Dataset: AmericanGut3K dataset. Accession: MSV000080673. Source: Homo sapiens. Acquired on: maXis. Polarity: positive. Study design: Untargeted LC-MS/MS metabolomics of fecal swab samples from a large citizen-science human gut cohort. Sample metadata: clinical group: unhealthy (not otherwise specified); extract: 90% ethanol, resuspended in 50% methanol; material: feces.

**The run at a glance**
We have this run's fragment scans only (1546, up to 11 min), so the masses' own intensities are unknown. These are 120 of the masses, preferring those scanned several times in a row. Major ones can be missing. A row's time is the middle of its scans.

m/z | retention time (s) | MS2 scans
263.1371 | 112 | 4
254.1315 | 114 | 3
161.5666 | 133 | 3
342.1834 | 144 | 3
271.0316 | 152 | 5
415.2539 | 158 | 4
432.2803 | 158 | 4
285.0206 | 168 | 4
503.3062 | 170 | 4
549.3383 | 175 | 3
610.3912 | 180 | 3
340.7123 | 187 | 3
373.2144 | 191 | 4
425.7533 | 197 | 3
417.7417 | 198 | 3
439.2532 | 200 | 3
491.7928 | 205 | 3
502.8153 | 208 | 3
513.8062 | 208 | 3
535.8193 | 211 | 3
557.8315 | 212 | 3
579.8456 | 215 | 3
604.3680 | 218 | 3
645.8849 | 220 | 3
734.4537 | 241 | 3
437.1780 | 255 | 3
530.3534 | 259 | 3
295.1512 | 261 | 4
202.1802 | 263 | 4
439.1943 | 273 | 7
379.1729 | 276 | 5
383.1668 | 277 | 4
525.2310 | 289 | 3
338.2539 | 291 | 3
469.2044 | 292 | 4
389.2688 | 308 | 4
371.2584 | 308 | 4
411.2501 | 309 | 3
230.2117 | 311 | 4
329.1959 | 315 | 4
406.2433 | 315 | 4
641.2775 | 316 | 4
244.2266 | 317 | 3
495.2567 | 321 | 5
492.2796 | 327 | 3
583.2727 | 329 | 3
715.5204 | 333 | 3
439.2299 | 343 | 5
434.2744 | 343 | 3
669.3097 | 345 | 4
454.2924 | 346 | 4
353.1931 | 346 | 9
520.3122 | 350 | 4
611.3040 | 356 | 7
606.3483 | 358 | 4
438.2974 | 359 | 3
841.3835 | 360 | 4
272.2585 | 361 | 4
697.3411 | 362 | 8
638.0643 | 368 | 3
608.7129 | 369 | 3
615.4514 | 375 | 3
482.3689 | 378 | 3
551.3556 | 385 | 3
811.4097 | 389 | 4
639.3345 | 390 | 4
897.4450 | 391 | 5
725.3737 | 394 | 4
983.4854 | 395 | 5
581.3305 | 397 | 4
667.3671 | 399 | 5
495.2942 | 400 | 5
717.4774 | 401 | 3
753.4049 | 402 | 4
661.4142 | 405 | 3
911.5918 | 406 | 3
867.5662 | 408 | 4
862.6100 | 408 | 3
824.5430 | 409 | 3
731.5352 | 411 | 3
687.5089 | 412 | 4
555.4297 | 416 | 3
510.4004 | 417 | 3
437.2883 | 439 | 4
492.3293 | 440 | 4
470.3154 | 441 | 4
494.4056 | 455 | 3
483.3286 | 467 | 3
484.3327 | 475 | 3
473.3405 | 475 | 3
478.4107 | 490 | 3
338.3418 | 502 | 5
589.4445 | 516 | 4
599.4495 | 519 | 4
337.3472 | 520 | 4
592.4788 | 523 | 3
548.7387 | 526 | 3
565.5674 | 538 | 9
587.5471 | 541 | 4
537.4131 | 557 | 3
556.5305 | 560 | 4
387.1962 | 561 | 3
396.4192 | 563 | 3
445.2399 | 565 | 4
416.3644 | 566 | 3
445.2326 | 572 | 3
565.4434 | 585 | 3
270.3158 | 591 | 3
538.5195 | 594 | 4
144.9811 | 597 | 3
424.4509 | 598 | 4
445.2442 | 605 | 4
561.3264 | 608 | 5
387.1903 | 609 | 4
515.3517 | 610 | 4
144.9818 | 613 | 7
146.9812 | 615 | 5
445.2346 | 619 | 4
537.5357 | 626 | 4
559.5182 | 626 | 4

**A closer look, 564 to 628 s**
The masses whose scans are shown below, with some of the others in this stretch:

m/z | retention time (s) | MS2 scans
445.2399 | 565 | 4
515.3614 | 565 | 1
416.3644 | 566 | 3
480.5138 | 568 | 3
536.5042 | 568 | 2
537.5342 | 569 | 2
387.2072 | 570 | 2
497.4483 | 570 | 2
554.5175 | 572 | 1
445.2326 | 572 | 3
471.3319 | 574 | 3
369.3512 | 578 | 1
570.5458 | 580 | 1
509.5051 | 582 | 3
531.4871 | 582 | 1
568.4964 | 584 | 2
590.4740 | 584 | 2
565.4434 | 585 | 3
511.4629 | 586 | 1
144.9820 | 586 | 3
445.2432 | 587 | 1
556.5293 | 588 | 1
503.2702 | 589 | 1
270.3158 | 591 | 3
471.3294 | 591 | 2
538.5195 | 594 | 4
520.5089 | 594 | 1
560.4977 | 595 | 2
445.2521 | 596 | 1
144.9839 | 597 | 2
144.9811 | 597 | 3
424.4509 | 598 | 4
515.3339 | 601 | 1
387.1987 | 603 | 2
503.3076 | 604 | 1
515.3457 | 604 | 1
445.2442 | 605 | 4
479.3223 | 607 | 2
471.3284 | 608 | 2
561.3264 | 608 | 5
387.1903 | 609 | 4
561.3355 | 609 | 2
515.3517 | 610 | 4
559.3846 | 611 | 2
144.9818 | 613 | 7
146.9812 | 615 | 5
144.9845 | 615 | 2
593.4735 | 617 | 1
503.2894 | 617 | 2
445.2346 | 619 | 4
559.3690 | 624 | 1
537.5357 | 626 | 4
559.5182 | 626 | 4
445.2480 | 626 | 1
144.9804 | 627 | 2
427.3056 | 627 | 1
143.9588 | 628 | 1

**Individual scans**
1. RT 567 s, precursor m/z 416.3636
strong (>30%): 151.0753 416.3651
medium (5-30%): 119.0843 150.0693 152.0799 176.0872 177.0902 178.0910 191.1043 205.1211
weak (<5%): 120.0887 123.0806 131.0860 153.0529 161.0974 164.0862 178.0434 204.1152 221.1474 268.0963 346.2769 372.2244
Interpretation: Small ions: 131.0860 C10H11+, 123.0806 C8H11O+.

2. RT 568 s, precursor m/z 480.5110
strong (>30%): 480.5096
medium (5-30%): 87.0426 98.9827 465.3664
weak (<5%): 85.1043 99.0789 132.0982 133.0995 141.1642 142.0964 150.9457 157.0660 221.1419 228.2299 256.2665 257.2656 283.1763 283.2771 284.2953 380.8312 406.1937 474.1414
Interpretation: Tentative composition C32H66NO+. This scan alone may not settle the call.

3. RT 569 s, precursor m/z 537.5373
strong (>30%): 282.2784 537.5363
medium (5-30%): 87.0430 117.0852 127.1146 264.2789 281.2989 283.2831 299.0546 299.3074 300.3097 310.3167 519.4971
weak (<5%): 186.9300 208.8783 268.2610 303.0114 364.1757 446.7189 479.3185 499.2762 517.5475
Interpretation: Tentative composition C34H69N2O2+. This scan alone may not settle the call. Confidence 0.81.
Structure candidates for C34H68N2O2 [M+H]+, most likely first:
- 22% N-[2-(hexadecanoylamino)ethyl]hexadecanamide, CCCCCCCCCCCCCCCC(=O)NCCNC(=O)CCCCCCCCCCCCCCC
- 4% 2-hexyl-N-[2-(2-hexyldecanoylamino)ethyl]decanamide, CCCCCCCCC(CCCCCC)C(=O)NCCNC(=O)C(CCCCCC)CCCCCCCC
- 74% other
Fragment ions:
- 537.5363 C34H69N2O2+ precursor
- 282.2784 C18H36NO+
- 87.0430 C4H7O2+

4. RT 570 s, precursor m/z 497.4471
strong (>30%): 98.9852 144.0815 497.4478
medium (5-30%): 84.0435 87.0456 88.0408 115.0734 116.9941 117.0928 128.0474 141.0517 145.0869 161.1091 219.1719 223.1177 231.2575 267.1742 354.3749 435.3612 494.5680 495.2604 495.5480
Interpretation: Tentative composition C33H57N2O+. Much of the strong signal is not assigned to this ion.

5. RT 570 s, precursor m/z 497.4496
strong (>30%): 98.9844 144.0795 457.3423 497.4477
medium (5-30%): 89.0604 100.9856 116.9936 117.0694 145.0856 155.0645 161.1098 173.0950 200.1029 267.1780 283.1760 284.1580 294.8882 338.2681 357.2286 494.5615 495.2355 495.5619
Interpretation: Tentative composition C33H57N2O+. This scan alone may not settle the call. Much of the strong signal is not assigned to this ion.

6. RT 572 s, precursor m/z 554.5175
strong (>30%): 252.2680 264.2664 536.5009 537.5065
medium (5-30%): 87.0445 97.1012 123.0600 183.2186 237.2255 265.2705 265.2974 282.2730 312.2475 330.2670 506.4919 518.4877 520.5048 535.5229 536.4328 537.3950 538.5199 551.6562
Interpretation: Tentatively the lipid Cer 34:1;O3 (C34H67NO4, [M+H]+).

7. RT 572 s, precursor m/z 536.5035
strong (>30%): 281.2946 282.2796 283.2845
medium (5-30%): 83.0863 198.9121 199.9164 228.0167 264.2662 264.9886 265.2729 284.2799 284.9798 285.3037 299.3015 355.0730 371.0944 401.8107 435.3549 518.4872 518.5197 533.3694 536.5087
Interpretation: Appears at about the same time as scan 6, and the two masses fit one molecule, C34H67NO4, as [M+H]+ there and [M+H-H2O]+ here. The ion is then C34H66NO3+.

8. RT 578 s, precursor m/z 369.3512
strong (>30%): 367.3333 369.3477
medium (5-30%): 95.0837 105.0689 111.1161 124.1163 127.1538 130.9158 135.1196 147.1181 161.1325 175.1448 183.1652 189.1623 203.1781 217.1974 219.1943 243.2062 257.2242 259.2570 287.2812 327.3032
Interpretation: Losses from the precursor: C3H6 to 327.3032. Small ions: 161.1325 C12H17+, 111.1161 C8H15+, 105.0689 C8H9+.

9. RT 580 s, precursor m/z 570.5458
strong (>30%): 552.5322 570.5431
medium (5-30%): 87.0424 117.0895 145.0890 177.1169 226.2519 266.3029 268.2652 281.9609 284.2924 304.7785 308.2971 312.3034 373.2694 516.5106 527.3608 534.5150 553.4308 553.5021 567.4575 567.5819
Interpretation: Tentative composition C35H72NO4+.

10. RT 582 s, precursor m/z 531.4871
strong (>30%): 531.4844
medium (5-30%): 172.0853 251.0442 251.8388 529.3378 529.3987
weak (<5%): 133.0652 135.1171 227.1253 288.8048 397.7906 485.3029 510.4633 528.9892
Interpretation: Ion formula C32H64N2NaO2+; adduct and structure open. Another ion of the same compound would help confirm this.

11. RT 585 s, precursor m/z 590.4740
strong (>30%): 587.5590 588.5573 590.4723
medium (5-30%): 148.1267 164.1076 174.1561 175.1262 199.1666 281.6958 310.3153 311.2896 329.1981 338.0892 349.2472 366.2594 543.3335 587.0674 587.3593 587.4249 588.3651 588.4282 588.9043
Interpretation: Tentative composition C36H64NO5+. This scan alone may not settle the call. Much of the strong signal is not assigned to this ion.

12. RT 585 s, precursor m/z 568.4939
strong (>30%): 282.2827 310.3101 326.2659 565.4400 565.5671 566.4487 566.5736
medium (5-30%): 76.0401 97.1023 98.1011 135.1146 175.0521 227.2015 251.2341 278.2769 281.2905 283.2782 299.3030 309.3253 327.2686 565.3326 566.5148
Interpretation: Tentative composition C34H66NO5+. This scan alone may not settle the call. Much of the strong signal is not assigned to this ion.

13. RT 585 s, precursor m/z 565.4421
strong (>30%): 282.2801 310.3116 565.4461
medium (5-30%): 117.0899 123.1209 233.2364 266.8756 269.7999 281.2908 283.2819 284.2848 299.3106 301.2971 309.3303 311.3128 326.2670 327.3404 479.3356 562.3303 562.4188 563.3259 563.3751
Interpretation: Tentative composition C32H62NaO6+. Another ion of the same compound would help confirm this. Much of the strong signal is not assigned to this ion.

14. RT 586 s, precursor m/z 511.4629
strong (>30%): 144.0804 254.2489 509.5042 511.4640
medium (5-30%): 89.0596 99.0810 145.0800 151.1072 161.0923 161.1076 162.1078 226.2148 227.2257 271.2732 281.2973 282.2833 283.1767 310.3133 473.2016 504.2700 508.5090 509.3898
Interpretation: Tentative composition C34H59N2O+.

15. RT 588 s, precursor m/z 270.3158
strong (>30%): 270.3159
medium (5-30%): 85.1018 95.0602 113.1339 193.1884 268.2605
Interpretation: Ion formula C18H40N+; adduct and structure open.

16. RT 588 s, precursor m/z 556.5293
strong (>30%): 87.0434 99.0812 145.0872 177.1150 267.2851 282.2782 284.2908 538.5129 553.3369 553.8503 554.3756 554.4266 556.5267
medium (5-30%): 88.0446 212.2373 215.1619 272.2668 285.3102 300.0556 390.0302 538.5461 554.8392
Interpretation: Tentative composition C34H70NO4+. Much of the strong signal is not assigned to this ion.

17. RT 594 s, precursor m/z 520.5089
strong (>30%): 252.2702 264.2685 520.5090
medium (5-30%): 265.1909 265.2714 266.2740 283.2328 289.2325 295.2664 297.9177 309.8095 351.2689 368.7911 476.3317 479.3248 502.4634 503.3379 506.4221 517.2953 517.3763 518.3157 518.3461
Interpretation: Ion formula C34H66NO2+; adduct and structure open.

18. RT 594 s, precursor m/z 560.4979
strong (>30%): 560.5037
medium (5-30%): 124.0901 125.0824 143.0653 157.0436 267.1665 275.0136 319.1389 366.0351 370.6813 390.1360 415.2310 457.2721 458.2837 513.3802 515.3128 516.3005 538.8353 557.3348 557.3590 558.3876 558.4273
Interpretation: Ion formula C34H67NNaO3+; adduct and structure open. Another ion of the same compound would help confirm this.

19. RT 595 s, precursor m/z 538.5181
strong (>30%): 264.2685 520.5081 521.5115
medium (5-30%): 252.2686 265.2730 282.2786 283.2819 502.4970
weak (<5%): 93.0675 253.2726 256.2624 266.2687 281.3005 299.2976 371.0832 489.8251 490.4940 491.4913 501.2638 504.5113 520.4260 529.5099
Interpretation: ceramide; Cer 18:1;O2/16:0; C34H67NO3; [M+H]+.
Fragment ions:
- 520.5081 C34H66NO2+ (H2O lost)
- 502.4970 C34H64NO+ (2 H2O lost)
- 282.2786 C18H36NO+
- 264.2685 C18H34N+
- 252.2686 C17H34N+

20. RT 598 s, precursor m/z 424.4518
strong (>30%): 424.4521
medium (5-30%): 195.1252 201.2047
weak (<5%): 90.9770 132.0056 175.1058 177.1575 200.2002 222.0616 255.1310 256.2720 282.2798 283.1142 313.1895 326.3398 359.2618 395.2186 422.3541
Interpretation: Tentative composition C28H58NO+. This scan alone may not settle the call.

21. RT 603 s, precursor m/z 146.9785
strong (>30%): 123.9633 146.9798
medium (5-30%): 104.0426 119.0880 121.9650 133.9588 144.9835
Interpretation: Likely inorganic or metal-containing ion. Confidence 0.80.

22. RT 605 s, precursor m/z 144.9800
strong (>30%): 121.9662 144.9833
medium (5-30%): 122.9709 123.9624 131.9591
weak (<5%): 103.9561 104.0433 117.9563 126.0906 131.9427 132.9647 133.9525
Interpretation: Likely inorganic or metal-containing ion. Confidence 0.80.

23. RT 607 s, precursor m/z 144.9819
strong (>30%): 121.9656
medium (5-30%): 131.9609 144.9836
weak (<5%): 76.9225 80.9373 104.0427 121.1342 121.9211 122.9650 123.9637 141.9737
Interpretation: Likely inorganic or metal-containing ion. Confidence 0.80.

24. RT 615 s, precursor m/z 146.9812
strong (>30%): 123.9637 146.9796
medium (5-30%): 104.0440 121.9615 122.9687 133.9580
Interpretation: Likely inorganic or metal-containing ion. Confidence 0.80.

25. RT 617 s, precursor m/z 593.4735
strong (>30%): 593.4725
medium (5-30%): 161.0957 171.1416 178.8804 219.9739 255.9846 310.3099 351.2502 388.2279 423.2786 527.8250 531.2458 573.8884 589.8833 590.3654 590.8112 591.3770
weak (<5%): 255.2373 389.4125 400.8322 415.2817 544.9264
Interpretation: Tentative composition C36H65O6+. This scan alone may not settle the call.

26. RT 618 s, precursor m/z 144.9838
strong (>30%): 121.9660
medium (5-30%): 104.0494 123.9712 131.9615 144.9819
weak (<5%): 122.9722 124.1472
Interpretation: Tentative composition C5H2N2NaS+. This scan alone may not settle the call. Much of the strong signal is not assigned to this ion.

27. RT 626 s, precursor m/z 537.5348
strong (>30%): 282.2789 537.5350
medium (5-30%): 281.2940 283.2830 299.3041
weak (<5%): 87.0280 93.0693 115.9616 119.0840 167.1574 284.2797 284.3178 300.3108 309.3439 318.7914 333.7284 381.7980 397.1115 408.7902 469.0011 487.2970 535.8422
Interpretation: [M+H]+ of C34H68N2O2; a weak lead is N-[2-(hexadecanoylamino)ethyl]hexadecanamide, CCCCCCCCCCCCCCCC(=O)NCCNC(=O)CCCCCCCCCCCCCCC or something close to it. Confidence 0.59. Class: Fatty Acyls. This scan alone may not settle the call.
Fragment ions:
- 537.5350 C34H69N2O2+ precursor
- 299.3041 C18H39N2O+
- 282.2789 C18H36NO+
- 281.2940 C18H37N2+

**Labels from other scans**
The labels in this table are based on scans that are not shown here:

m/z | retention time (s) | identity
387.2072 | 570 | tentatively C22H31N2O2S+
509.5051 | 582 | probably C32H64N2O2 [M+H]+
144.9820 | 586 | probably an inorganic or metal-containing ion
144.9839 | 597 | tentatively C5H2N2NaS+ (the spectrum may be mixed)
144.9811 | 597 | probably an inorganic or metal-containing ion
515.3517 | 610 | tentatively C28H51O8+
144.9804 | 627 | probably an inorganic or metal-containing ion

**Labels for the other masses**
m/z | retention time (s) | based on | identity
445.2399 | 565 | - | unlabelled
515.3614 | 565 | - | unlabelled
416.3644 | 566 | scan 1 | unlabelled
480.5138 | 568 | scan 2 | tentatively C32H66NO+
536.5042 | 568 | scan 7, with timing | probably [M+H-H2O]+ of the molecule that gives 554.5175 (tentatively Cer 34:1;O3)
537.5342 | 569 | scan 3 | tentatively C34H69N2O2+
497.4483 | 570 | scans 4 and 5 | tentatively C33H57N2O+ (the spectrum may be mixed)
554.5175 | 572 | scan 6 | tentatively Cer 34:1;O3, C34H67NO4 [M+H]+
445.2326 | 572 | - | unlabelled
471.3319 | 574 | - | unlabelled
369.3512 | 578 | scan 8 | unlabelled
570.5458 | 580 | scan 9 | tentatively C35H72NO4+
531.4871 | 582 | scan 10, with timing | probably [M+Na]+ of the molecule that gives 509.5051 (C32H64N2O2)
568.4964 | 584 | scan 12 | tentatively C34H66NO5+ (the spectrum may be mixed)
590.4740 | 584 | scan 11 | tentatively C36H64NO5+ (the spectrum may be mixed)
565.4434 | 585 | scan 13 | tentatively C32H62NaO6+ (the spectrum may be mixed)
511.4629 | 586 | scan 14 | tentatively C34H59N2O+
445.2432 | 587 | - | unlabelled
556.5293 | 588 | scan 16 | tentatively C34H70NO4+ (the spectrum may be mixed)
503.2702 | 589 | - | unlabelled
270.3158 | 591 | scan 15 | probably C18H40N+
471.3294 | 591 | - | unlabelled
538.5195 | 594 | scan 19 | Cer 18:1;O2/16:0, C34H67NO3 [M+H]+
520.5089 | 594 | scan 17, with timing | probably [M+H-H2O]+ of the molecule that gives 538.5195 (Cer 18:1;O2/16:0)
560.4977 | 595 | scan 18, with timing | probably [M+Na]+ of the molecule that gives 538.5195 (Cer 18:1;O2/16:0)
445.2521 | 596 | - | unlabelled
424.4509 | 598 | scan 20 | tentatively C28H58NO+
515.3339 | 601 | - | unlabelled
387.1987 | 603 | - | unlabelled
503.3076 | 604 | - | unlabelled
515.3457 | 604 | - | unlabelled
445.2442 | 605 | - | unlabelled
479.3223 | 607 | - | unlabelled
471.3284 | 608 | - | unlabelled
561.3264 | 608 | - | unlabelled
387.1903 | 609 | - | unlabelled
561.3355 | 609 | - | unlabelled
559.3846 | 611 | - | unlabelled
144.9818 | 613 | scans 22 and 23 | probably an inorganic or metal-containing ion
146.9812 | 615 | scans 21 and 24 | probably an inorganic or metal-containing ion
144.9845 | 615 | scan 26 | tentatively C5H2N2NaS+ (the spectrum may be mixed)
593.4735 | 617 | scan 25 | tentatively C36H65O6+
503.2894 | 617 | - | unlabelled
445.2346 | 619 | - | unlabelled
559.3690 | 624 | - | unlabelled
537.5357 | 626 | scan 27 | tentatively N-[2-(hexadecanoylamino)ethyl]hexadecanamide or an isomer, C34H68N2O2 [M+H]+, usually a lab contaminant
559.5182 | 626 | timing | probably [M+Na]+ of the molecule that gives 537.5357 (tentatively N-[2-(hexadecanoylamino)ethyl]hexadecanamide or an isomer), usually a lab contaminant
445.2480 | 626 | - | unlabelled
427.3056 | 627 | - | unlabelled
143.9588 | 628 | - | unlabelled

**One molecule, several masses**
- At 572 s, 2 masses probably come from one molecule, tentatively Cer 34:1;O3 (C34H67NO4): 554.5175 [M+H]+ and 536.5042 [M+H-H2O]+.
- At 582 s, 2 masses probably come from one molecule, C32H64N2O2: 509.5051 [M+H]+ and 531.4871 [M+Na]+.
- At 594 s, 3 masses probably come from one molecule, Cer 18:1;O2/16:0 (C34H67NO3): 538.5195 [M+H]+, 560.4977 [M+Na]+ and 520.5089 [M+H-H2O]+.
- At 626 s, 2 masses probably come from one molecule, tentatively N-[2-(hexadecanoylamino)ethyl]hexadecanamide or an isomer (C34H68N2O2), usually a lab contaminant: 537.5357 [M+H]+ and 559.5182 [M+Na]+.